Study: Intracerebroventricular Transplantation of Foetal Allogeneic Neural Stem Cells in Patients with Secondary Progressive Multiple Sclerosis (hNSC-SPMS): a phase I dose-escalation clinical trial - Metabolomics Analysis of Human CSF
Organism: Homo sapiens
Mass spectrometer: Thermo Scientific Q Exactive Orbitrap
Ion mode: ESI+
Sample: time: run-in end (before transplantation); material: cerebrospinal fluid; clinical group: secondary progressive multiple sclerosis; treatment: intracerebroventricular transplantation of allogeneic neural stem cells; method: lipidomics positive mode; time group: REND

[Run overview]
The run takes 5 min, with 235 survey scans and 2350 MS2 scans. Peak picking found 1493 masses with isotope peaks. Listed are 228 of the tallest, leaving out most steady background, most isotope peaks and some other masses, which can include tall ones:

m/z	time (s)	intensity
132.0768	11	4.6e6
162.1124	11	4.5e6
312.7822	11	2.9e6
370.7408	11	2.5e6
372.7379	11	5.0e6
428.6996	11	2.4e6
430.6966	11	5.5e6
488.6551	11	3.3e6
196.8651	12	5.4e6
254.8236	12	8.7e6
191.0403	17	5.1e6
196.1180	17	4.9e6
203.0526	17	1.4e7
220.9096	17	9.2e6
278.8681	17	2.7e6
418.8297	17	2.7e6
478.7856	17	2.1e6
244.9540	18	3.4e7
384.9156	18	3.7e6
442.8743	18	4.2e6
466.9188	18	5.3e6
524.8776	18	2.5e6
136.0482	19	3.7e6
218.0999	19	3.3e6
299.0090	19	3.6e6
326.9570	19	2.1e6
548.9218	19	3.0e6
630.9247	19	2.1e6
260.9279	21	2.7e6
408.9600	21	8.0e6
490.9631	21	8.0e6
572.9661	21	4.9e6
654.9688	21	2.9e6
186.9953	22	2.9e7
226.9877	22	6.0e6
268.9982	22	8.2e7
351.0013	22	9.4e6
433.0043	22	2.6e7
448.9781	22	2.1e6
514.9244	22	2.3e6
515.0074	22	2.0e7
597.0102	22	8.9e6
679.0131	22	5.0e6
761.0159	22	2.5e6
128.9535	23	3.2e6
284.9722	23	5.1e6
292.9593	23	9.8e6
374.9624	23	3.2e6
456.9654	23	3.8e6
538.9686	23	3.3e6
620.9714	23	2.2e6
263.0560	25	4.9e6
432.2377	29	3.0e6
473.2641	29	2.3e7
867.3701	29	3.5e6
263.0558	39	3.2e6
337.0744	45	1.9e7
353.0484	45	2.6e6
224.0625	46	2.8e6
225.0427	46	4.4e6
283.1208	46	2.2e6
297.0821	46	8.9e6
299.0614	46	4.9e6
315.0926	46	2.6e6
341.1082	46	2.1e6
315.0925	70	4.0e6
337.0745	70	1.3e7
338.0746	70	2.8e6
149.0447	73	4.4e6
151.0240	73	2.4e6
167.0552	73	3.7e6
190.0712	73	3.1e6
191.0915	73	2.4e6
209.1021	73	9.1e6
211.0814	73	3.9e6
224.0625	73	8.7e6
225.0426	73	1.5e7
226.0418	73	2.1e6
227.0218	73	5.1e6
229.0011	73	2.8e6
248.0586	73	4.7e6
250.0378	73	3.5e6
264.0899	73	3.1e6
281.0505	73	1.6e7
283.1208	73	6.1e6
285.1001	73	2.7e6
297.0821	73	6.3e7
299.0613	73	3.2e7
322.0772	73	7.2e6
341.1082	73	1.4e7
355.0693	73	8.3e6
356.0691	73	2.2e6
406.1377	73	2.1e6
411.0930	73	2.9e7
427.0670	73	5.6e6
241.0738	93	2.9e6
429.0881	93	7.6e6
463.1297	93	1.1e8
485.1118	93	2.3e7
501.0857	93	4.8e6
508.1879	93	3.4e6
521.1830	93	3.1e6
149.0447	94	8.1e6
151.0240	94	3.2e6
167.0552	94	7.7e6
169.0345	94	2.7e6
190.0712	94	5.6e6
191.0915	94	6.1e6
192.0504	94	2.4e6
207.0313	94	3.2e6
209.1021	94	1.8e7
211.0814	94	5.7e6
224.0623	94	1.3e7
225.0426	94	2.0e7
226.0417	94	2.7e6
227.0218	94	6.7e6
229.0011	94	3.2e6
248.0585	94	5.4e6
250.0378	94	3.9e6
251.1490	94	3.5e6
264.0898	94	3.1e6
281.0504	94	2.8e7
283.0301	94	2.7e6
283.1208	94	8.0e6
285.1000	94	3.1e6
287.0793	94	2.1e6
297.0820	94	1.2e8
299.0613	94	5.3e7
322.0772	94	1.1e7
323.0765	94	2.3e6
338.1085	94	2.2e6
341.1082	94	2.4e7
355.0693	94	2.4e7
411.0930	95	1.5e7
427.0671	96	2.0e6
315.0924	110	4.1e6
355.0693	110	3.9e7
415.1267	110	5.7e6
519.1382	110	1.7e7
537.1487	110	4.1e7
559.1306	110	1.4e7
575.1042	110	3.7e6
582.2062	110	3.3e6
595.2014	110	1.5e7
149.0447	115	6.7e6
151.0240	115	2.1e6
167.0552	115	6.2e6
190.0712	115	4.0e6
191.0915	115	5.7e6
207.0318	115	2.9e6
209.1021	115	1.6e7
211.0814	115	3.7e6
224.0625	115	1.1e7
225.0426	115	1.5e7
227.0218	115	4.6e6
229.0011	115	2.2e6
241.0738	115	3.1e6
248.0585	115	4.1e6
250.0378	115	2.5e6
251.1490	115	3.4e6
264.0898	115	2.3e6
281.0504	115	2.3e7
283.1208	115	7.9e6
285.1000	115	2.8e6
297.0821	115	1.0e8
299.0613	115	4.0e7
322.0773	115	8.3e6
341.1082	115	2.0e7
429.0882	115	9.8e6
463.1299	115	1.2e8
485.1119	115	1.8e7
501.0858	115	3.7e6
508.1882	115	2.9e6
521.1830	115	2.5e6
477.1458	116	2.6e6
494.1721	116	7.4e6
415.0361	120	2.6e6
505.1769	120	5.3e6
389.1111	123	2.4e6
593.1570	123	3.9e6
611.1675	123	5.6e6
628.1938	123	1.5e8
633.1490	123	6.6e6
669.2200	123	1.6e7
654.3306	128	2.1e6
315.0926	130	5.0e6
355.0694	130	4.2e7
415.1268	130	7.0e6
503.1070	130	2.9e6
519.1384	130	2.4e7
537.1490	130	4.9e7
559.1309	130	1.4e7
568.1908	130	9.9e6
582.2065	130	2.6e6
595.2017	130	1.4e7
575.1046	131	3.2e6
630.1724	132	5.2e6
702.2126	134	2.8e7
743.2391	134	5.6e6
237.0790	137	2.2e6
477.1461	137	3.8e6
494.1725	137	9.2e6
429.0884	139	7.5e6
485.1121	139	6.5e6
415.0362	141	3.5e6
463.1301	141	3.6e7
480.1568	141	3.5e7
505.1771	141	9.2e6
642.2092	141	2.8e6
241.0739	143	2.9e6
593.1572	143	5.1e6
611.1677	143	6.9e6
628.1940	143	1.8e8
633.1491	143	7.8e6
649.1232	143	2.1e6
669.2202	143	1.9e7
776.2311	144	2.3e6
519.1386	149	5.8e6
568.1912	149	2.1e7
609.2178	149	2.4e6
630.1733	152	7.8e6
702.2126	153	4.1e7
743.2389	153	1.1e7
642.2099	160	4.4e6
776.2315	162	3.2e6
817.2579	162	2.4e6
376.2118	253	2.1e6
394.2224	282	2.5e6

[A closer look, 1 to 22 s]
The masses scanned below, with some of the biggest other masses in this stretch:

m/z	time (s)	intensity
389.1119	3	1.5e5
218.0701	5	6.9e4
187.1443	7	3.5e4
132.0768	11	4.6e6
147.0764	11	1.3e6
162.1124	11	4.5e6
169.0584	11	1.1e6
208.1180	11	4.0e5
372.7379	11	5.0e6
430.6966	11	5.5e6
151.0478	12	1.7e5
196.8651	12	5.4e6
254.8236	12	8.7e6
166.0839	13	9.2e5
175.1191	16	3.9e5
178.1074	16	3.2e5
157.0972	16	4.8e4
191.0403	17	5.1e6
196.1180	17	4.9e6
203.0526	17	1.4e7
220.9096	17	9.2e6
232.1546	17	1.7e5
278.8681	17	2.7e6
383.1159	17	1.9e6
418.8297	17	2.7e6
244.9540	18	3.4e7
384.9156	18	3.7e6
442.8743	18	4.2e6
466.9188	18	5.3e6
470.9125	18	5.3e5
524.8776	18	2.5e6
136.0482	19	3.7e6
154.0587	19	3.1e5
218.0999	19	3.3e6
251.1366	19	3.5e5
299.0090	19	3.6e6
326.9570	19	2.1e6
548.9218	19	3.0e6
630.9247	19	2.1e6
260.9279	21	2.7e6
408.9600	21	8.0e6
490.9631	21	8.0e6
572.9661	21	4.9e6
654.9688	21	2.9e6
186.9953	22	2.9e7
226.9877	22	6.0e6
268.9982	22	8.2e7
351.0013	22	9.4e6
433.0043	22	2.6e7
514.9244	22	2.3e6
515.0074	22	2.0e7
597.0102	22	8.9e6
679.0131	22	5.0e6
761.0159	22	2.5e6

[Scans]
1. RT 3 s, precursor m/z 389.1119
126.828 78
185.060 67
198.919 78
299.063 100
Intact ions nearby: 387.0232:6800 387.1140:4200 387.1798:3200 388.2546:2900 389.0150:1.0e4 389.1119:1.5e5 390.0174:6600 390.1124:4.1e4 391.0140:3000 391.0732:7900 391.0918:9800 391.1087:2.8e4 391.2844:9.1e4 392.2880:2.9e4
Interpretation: Ion formula probably C20H16F3N2O3+. This scan alone may not settle the call. Estimated probability 0.83.
Fragment ions: 185.060: C12H9O2+
Ranked candidates for C20H17F3N2O4 [M+H-H2O]+: 0.27 floctafenine, O=C(OCC(O)CO)c1ccccc1Nc1ccnc2c(C(F)(F)F)cccc12; 0.73 not listed

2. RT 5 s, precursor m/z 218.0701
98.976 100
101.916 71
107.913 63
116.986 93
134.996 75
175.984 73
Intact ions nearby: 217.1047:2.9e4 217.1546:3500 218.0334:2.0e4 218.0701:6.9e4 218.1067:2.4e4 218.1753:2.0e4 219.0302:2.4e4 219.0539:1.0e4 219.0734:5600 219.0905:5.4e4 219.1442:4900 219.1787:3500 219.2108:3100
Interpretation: Reads as calcium adduct ion (CaC7H16NO4+). Estimated probability 0.56. The spectrum may be mixed.

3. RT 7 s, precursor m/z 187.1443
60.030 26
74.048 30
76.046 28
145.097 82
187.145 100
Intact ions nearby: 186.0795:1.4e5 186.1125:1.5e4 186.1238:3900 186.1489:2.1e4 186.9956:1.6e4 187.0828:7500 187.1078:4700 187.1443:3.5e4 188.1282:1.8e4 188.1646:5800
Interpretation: Ion C9H19N2O2+, likely [M+H]+ of C9H18N2O2; structure open. Estimated probability 0.83. The spectrum may be mixed.
Fragment ions: 145.097: C6H13N2O2+ (loss of C3H6); 187.145: C9H19N2O2+ (precursor)

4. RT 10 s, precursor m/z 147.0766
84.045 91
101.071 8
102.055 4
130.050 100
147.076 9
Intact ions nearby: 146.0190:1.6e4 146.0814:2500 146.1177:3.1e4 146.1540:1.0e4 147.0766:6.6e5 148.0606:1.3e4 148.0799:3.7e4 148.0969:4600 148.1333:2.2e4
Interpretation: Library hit: Glutamine; C5H10N2O3; [M+H]+; N=C(O)CCC(N)C(=O)O. Stereochemistry is not determined.
Fragment ions: 84.045: C4H6NO+ (loss of CH5NO2); 101.071: C4H9N2O+ (loss of CH2O2); 102.055: C4H8NO2+ (loss of CH3NO); 130.050: C5H8NO3+ (loss of NH3); 147.076: C5H11N2O3+ (precursor)

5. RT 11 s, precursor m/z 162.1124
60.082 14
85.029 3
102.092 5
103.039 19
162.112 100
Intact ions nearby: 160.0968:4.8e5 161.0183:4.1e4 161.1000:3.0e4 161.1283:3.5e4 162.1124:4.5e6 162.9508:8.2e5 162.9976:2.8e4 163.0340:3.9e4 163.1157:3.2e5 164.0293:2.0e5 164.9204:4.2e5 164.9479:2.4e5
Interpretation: Composition C7H16NO3+; not identified further. Estimated probability 1.00.
Fragment ions: 60.082: C3H10N+ (loss of C4H6O3); 85.029: C4H5O2+; 102.092: C5H12NO+ (loss of C2H4O2); 103.039: C4H7O3+ (loss of C3H9N); 162.112: C7H16NO3+ (precursor)

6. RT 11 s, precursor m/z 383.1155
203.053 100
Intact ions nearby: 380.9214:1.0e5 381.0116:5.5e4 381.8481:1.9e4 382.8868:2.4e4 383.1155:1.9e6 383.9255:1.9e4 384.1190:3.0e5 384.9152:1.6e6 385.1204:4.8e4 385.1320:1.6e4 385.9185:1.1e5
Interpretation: Precursor loses C6H12O6 to 203.053. Candidate ion formulas, none certain: C18H23O7S+ 0.14; C12H24NaO12+ 0.12.

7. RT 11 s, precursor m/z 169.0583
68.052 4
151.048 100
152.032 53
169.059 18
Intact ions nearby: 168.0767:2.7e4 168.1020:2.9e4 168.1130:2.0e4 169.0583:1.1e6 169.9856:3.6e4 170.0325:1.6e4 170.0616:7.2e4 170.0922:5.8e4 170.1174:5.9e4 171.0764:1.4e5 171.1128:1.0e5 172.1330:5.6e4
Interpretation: Comes out with scan 4, and the two masses fit one molecule, C5H10N2O3, as [M+H]+ there and [M+Na]+ here. [M+Na]+ of C5H10N2O3, probably Glutamine, NC(=O)CCC(N)C(=O)O. Estimated probability 0.80. Class: Carboxylic acids and derivatives.
Fragment ions: 151.048: C5H8N2NaO2+ (loss of H2O); 152.032: C5H7NNaO3+ (loss of NH3); 169.059: C5H10N2NaO3+ (precursor)
Ranked candidates for C5H10N2O3 [M+Na]+: 0.80 Glutamine, NC(=O)CCC(N)C(=O)O; 0.20 not listed

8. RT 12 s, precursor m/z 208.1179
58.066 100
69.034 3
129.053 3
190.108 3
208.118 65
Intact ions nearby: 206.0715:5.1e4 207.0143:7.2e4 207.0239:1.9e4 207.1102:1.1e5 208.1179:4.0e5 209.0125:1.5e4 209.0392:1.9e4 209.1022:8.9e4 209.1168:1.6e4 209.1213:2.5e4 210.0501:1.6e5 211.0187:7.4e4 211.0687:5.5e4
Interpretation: Composition C8H18NO5+; not identified further. Estimated probability 1.00.
Fragment ions: 58.066: C3H8N+ (loss of C5H10O5); 208.118: C8H18NO5+ (precursor)
Ranked candidates for C8H17NO5 [M+H]+: 0.35 Miglitol, OCCN1CC(O)C(O)C(O)C1CO; 0.09 N-Ethylglycocyamine, CCN=CC(O)C(O)C(O)C(O)CO; 0.56 not listed

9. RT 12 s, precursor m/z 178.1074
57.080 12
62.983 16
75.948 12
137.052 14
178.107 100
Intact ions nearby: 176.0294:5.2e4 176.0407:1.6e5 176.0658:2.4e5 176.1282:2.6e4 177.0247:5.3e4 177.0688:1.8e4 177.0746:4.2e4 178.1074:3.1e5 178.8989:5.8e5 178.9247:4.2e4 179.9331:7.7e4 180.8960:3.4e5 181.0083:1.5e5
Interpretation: Ion formula probably C7H16NO4+.

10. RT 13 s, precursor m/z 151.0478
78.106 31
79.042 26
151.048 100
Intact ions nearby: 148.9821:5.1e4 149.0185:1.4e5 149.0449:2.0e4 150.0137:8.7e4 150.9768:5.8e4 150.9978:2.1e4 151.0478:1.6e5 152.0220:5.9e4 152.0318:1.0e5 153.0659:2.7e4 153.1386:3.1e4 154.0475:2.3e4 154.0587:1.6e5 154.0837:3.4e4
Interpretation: Composition C5H8N2NaO2+; not identified further. Another ion of the same compound would help confirm this.

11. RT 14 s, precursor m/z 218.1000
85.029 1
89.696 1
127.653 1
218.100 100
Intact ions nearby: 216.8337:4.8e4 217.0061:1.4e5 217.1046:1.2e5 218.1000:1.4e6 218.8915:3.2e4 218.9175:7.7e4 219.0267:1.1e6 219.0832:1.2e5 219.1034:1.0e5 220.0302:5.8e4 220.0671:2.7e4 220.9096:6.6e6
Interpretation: Composition C7H17NNaO5+; not identified further. Another ion of the same compound would help confirm this.

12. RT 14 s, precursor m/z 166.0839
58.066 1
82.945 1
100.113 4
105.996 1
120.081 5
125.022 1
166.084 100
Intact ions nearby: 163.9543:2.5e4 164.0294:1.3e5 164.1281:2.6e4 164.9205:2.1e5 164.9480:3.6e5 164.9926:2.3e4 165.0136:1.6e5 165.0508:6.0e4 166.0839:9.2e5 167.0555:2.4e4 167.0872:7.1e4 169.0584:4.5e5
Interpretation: Ion formula probably C7H13NNaO2+. Another ion of the same compound would help confirm this.

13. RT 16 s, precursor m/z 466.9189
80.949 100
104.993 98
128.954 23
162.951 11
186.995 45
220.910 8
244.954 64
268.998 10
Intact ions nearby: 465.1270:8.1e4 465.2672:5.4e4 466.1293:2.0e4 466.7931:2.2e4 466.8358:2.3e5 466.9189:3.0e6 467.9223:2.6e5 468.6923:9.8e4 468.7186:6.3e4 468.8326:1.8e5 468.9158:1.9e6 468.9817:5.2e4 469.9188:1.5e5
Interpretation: Reads as salt cluster ion (C8H12O8Cl2Na7+). Estimated probability 0.94.

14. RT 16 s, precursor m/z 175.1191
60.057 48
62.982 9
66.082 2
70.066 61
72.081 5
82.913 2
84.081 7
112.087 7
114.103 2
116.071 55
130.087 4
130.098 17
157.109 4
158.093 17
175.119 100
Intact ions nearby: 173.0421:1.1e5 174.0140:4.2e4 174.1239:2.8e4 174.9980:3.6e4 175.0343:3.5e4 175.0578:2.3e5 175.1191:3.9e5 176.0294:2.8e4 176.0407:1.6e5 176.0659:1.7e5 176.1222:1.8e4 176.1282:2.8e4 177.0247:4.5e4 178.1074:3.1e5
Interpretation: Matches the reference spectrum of Arginine. Formula C6H14N4O2, ion [M+H]+, structure N=C(N)NCCCC(N)C(=O)O.
Fragment ions: 70.066: C4H8N+ (loss of C2H7N3O2); 72.081: C4H10N+ (loss of C2H5N3O2); 112.087: C5H10N3+ (loss of CH5NO2); 114.103: C5H12N3+ (loss of CH3NO2); 116.071: C5H10NO2+ (*CCCC(N)C(=O)O); 130.098: C5H12N3O+ (loss of CH3NO); 157.109: C6H13N4O+ (loss of H2O); 158.093: C6H12N3O2+ (loss of NH3); 175.119: C6H15N4O2+ (precursor)

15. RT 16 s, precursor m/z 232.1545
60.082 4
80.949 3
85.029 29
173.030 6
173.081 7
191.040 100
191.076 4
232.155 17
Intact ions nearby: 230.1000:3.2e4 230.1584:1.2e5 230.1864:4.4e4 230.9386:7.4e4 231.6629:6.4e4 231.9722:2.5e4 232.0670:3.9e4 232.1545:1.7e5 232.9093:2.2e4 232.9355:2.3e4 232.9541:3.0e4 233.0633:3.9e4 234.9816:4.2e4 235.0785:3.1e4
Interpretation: Ion formula probably C11H22NO4+. The call may need more than this one scan. Much of the strong signal is not assigned to this ion.

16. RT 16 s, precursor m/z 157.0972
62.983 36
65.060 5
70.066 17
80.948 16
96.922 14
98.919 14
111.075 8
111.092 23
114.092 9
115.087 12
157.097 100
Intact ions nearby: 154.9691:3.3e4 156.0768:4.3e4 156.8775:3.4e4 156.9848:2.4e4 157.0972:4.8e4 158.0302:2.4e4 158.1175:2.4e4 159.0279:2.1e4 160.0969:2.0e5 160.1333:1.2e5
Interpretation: Ion C7H13N2O2+, likely [M+H]+ of C7H12N2O2; structure open. The spectrum may be mixed.

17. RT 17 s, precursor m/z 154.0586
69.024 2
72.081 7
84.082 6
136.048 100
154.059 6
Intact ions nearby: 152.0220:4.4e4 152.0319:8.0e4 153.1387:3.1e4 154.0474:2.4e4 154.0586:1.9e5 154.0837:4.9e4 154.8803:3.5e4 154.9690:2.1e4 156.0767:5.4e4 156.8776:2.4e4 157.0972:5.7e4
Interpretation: Ion C4H9N3NaO2+, likely [M+Na]+ of C4H9N3O2; structure open. Estimated probability 0.86.
Fragment ions: 136.048: C4H7N3NaO+ (loss of H2O); 154.059: C4H9N3NaO2+ (precursor)
Ranked candidates for C4H9N3O2 [M+Na]+: 0.30 Creatine, CN(CC(=O)O)C(=N)N; 0.08 2-carbamimidamidopropanoic acid, CC(NC(=N)N)C(=O)O; 0.62 not listed

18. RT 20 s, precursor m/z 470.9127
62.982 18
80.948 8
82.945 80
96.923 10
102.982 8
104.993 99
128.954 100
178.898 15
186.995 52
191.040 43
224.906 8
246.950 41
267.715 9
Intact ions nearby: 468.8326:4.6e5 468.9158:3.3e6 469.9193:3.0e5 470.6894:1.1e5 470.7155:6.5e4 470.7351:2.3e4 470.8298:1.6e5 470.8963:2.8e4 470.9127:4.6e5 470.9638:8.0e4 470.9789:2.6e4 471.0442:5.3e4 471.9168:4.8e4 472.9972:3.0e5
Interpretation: Likely inorganic or metal-containing ion. Estimated probability 0.80. The spectrum may be mixed.

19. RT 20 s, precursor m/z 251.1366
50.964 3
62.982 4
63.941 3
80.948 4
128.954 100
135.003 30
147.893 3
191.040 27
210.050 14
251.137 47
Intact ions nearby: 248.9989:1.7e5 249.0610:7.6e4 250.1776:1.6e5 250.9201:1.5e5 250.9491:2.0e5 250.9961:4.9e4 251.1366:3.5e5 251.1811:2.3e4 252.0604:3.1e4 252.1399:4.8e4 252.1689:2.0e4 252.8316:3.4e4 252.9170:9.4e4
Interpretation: Ion formula probably C11H20N2NaO3+. Another ion of the same compound would help confirm this. Much of the strong signal is not assigned to this ion. The spectrum may be mixed.

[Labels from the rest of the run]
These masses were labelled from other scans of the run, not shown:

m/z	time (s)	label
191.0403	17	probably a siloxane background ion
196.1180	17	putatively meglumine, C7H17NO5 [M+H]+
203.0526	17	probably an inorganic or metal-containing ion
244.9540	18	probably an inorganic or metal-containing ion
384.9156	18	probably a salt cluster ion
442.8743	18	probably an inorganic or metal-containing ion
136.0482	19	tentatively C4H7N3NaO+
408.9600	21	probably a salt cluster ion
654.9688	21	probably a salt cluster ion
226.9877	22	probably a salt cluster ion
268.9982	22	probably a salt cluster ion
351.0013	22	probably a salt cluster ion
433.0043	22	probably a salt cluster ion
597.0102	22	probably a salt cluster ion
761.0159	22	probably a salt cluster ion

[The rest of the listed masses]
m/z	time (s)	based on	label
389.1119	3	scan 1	tentatively C20H16F3N2O3+
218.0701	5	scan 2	probably a calcium adduct ion
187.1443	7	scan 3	probably C9H18N2O2 [M+H]+ (the spectrum may be mixed)
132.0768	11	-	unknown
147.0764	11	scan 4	putatively Glutamine, C5H10N2O3 [M+H]+
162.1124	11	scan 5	C7H16NO3+
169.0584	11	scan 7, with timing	probably [M+Na]+ of the molecule that gives 147.0764 (putatively Glutamine)
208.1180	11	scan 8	C8H18NO5+
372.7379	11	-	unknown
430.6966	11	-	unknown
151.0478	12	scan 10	probably C5H8N2NaO2+
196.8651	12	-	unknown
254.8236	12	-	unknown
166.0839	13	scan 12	tentatively C7H13NNaO2+
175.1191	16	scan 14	putatively Arginine, C6H14N4O2 [M+H]+
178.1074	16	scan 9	tentatively C7H16NO4+
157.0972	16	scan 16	probably C7H12N2O2 [M+H]+ (the spectrum may be mixed)
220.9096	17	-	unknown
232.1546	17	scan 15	tentatively C11H22NO4+ (the spectrum may be mixed)
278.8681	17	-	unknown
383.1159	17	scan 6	unknown
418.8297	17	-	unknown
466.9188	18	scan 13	probably a salt cluster ion
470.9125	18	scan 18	probably an inorganic or metal-containing ion
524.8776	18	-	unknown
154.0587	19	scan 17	probably C4H9N3O2 [M+Na]+
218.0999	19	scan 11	probably C7H17NNaO5+
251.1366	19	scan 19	tentatively C11H20N2NaO3+ (the spectrum may be mixed)
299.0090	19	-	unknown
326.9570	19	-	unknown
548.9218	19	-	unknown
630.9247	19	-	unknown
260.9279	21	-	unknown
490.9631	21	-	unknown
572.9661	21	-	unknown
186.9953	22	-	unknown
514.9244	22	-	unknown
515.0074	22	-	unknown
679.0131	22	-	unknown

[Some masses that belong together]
- At 11 s, 2 masses probably come from one molecule, putatively Glutamine (C5H10N2O3): 147.0764 [M+H]+ and 169.0584 [M+Na]+.